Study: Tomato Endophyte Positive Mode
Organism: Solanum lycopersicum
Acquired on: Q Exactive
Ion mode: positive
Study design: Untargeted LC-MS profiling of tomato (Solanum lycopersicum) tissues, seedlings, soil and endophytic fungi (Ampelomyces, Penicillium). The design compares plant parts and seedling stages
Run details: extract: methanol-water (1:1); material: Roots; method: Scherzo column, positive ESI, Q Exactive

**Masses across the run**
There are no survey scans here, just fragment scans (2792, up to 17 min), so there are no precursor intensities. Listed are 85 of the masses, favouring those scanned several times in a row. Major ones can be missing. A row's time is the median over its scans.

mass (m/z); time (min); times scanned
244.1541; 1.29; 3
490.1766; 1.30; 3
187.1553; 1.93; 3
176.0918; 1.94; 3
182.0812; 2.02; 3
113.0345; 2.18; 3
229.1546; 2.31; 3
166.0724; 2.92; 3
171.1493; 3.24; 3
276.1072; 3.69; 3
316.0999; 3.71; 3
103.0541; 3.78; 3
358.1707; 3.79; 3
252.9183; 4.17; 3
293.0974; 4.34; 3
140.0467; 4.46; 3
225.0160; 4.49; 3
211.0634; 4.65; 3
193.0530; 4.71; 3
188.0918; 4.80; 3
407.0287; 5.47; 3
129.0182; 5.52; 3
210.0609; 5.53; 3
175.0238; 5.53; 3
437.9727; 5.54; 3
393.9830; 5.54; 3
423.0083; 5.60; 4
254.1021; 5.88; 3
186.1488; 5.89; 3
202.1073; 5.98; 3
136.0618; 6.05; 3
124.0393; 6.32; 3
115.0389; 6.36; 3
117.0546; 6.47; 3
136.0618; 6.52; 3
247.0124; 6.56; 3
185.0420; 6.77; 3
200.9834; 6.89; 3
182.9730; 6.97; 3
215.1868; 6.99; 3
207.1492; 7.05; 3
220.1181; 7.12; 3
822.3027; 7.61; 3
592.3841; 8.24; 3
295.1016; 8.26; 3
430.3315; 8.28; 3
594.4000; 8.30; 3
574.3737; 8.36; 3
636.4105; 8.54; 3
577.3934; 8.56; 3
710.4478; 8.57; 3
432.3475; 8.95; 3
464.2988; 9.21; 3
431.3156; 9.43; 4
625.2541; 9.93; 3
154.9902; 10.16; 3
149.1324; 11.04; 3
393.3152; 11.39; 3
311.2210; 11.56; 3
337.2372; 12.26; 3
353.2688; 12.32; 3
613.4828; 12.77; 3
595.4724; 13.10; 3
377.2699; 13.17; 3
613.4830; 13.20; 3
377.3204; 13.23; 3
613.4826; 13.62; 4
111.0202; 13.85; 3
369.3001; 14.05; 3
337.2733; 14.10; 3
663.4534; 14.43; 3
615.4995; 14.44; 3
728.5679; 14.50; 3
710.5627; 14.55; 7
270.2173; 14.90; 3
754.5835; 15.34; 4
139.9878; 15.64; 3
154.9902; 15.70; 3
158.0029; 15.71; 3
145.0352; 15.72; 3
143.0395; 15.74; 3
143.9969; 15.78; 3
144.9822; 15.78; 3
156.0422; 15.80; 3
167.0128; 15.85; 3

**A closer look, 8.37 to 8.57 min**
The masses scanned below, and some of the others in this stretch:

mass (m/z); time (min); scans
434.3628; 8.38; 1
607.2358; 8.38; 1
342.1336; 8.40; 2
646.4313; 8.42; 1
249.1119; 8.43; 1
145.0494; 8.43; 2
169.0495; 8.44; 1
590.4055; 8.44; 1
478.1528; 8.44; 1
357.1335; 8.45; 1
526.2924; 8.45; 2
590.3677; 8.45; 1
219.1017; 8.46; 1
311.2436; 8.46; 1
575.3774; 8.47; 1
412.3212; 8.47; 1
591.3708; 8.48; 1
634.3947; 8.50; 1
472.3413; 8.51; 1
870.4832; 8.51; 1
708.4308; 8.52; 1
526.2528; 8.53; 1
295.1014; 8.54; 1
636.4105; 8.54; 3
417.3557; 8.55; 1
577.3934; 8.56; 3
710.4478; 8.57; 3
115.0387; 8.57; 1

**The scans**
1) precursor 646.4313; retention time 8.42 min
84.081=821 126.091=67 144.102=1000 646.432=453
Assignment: Ranked ion formulas (unconfirmed): C37H60NO8+ 0.82. Assuming C37H60NO8+: fragments: 144.102 C7H14NO2+, 126.091 C7H12NO+, 84.081 C5H10N+.

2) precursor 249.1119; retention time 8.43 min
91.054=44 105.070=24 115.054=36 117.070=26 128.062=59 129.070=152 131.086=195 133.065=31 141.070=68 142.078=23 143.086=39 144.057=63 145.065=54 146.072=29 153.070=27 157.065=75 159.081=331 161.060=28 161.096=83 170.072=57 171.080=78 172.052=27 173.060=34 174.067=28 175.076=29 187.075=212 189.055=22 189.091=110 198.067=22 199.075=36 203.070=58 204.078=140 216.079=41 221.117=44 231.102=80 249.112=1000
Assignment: Fragment formulas: 187.075 C12H11O2+, 159.081 C11H11O+, 131.086 C10H11+, 129.070 C10H9+. Composition C14H17O4+; not identified further. Estimated probability 1.00.

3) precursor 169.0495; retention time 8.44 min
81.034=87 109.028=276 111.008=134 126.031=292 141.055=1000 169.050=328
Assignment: Peaks explained: 141.055 C7H9O3+, 111.008 C5H3O3+, 109.028 C6H5O2+, 81.034 C5H5O+. Ion C8H9O4+, likely [M+H]+ of C8H8O4; structure open. Estimated probability 0.84.

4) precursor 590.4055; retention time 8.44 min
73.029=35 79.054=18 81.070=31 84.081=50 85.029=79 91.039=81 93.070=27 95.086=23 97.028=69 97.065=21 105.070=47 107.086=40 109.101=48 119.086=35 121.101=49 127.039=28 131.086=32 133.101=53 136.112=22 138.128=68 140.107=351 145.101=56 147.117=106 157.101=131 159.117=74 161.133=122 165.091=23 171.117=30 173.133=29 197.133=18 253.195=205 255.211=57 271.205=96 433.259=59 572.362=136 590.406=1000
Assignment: Fragment formulas: 253.195 C19H25+, 161.133 C12H17+, 157.101 C12H13+, 140.107 C8H14NO+. Ion C34H56NO7+, likely [M+H]+ of C34H55NO7; structure open. Estimated probability 0.91. Likely class: Steroids and steroid derivatives.

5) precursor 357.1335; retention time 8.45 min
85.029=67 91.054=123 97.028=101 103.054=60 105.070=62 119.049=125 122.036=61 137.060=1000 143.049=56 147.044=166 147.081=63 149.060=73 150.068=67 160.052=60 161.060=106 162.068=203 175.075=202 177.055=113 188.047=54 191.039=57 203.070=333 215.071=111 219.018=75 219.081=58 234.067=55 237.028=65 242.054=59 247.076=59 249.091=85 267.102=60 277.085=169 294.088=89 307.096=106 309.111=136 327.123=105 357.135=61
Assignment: Peaks explained: 203.070 C12H11O3+, 137.060 C8H9O2+. Composition C20H21O6+; not identified further. Estimated probability 1.00.
Chance of each structure: Balanophonin, COc1cc(C2Oc3c(OC)cc(C=CC=O)cc3C2CO)ccc1O as [M+H]+: 18% | Erythro-Guaiacylglycerol-beta-coniferyl aldehyde ether, COc1cc(C(O)C(CO)Oc2ccc(C=CC=O)cc2OC)ccc1O as [M+H-H2O]+: 10% | COc1cc(C2Oc3cc(C=CCO)cc(OC)c3OC2CO)ccc1O as [M+H-H2O]+: 3% | COc1cc(C(Oc2ccc(C=CC=O)cc2OC)C(O)CO)ccc1O as [M+H-H2O]+: 3% | other: 66%

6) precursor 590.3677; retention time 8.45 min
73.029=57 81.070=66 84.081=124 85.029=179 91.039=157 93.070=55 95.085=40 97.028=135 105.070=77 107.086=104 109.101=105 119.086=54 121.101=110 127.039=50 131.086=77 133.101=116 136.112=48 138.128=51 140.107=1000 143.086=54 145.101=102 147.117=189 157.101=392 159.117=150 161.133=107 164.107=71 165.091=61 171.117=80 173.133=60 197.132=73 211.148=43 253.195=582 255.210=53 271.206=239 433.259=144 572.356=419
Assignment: Assigned product ions: 253.195 C19H25+, 140.107 C8H14NO+. Ion C33H52NO8+, likely [M+H]+ of C33H51NO8; structure open. Estimated probability 0.98.

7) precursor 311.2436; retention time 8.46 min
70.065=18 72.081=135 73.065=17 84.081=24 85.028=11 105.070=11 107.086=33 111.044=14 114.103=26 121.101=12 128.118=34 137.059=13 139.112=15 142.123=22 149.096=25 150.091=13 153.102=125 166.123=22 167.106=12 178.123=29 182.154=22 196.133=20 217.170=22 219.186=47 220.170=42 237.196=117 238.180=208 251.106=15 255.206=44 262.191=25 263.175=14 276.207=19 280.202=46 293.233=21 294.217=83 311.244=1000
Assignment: Neutral losses: NH3 to 294.217, H2O to 293.233, CH5N to 280.202. Ion C16H31N4O2+, likely [M+H]+ of C16H30N4O2; structure open. This scan alone may not settle the call. Estimated probability 0.71.

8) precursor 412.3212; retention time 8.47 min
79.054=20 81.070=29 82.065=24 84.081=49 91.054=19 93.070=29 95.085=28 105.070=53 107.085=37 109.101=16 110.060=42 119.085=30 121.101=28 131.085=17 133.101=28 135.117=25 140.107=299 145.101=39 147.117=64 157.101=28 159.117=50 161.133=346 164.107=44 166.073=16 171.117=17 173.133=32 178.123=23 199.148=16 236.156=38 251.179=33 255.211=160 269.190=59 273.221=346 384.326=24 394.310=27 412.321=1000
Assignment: Composition C27H42NO2+; not identified further. Another ion of the same compound would help confirm this. Estimated probability 0.93.

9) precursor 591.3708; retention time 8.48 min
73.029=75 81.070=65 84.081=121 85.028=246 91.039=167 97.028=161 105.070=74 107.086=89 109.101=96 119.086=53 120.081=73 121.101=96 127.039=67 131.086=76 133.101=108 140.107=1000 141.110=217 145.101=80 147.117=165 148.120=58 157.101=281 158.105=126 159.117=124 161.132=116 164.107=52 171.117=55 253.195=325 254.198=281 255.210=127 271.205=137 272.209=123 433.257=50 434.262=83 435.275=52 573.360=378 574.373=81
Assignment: Neutral losses: H2O to 573.360. Ion C33H52NO8+, likely [M+H]+ of C33H51NO8; structure open. What was isolated is the M+1 isotope of that ion. Estimated probability 0.87.

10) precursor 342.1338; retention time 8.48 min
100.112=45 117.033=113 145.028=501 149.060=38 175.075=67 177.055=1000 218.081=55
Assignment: Fragment formulas: 218.081 C12H12NO3+, 177.055 C10H9O3+, 175.075 C11H11O2+, 145.028 C9H5O2+, 117.033 C8H5O+. Composition C19H20NO5+; not identified further. Estimated probability 1.00.

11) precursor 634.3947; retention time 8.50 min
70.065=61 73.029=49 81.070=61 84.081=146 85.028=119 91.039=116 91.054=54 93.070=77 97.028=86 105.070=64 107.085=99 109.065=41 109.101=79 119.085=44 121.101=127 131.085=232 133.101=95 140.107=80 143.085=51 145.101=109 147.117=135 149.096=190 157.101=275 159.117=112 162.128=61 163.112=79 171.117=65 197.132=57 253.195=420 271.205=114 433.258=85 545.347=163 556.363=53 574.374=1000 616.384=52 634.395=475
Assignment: Assigned product ions: 574.374 C33H52NO7+, 545.347 C32H49O7+, 253.195 C19H25+, 157.101 C12H13+, 149.096 C10H13O+, 131.085 C10H11+. Composition C35H56NO9+; not identified further. Estimated probability 0.99. Likely class: Steroids and steroid derivatives.

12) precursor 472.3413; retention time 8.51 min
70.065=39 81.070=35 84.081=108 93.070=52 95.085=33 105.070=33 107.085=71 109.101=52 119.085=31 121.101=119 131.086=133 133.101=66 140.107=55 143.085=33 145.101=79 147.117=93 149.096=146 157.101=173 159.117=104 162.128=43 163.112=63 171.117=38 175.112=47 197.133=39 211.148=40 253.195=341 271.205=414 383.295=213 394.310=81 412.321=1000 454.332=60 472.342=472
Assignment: Assigned product ions: 412.321 C27H42NO2+, 383.295 C26H39O2+, 271.205 C19H27O+, 253.195 C19H25+, 157.101 C12H13+, 149.096 C10H13O+. Composition C29H46NO4+; not identified further. Estimated probability 1.00.

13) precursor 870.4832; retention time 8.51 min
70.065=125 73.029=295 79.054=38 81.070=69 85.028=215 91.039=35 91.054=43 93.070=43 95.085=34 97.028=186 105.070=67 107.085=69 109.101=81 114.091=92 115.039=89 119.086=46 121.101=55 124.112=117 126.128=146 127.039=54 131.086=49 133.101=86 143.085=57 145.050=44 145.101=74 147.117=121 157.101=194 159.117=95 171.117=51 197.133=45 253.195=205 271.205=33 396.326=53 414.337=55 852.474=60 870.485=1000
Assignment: Ion C44H72NO16+, likely [M+H]+ of C44H71NO16; structure open. Estimated probability 0.99.
Chance of each structure for C44H71NO16 [M+H]+: CC1CCC2(NC1)OC1CC3C4CC=C5CC(OC6OC(COC7OC(COC8OCC(O)C(O)C8O)C(O)C(O)C7O)C(O)C(O)C6O)CCC5(C)C4CCC3(C)C1C2C: 9% | CC1CCC2(NC1)OC1CC3C4CC=C5CC(OC6OC(CO)C(OC7OC(CO)C(O)C(OC8OCC(O)C(O)C8O)C7O)C(O)C6O)CCC5(C)C4CCC3(C)C1C2C (in silico): 7% | other: 84%

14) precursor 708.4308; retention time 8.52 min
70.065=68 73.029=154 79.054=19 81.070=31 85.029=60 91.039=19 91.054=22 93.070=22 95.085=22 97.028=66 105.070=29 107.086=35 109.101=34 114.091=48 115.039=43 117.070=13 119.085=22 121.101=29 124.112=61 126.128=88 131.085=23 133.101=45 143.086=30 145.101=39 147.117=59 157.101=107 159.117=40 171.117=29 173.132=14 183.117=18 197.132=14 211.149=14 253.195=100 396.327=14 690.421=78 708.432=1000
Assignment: Assigned ions: 157.101 C12H13+, 73.029 C3H5O2+. Ion C38H62NO11+, likely [M+H]+ of C38H61NO11; structure open. Estimated probability 0.97.

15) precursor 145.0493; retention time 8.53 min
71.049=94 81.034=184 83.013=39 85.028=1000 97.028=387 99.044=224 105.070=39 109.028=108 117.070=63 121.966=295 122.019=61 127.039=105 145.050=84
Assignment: Peaks explained: 127.039 C6H7O3+, 109.028 C6H5O2+, 99.044 C5H7O2+, 97.028 C5H5O2+, 85.028 C4H5O2+, 81.034 C5H5O+. Composition C6H9O4+; not identified further. Possibly formed in the source. Estimated probability 1.00.

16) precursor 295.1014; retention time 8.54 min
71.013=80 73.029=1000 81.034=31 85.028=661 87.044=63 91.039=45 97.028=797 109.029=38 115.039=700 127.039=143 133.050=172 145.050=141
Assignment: Fragments: 115.039 C5H7O3+, 97.028 C5H5O2+, 73.029 C3H5O2+. Composition C11H19O9+; not identified further. Estimated probability 1.00.

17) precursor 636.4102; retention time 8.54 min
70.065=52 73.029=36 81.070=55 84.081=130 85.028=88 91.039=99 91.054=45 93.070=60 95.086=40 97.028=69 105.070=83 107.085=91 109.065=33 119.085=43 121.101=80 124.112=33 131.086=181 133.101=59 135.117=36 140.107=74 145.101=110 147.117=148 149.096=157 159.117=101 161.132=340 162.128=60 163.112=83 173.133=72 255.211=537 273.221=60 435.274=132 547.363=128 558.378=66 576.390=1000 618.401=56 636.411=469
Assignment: Fragments: 576.390 C33H54NO7+, 255.211 C19H27+, 161.132 C12H17+, 149.096 C10H13O+, 147.117 C11H15+, 131.086 C10H11+. Composition C35H58NO9+; not identified further. Estimated probability 0.98.

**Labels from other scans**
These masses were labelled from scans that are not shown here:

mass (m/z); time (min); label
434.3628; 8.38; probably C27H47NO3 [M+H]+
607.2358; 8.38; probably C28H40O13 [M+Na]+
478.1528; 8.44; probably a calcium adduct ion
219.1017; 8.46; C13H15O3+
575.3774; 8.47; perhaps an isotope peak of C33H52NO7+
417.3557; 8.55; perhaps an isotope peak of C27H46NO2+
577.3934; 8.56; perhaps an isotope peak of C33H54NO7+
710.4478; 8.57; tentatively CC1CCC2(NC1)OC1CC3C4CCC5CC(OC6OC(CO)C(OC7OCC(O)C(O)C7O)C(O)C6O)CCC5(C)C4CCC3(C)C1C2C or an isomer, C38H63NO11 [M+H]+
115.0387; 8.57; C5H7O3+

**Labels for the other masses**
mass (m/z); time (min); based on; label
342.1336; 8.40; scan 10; C19H20NO5+
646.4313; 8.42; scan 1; unlabelled
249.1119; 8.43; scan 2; C14H17O4+
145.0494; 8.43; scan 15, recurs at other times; C6H9O4+ (perhaps background, or a peak's tail)
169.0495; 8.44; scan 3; probably C8H8O4 [M+H]+
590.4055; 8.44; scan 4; probably C34H55NO7 [M+H]+
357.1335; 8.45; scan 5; C20H21O6+
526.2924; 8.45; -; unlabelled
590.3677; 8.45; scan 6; probably C33H51NO8 [M+H]+
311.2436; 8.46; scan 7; probably C16H30N4O2 [M+H]+
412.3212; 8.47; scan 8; probably C27H42NO2+
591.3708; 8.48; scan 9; perhaps an isotope peak of C33H52NO8+
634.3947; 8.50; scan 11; C35H56NO9+
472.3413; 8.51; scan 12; C29H46NO4+
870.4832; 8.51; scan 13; probably C44H71NO16 [M+H]+
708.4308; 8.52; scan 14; probably C38H61NO11 [M+H]+
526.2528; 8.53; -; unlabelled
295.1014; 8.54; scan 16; C11H19O9+
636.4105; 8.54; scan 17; C35H58NO9+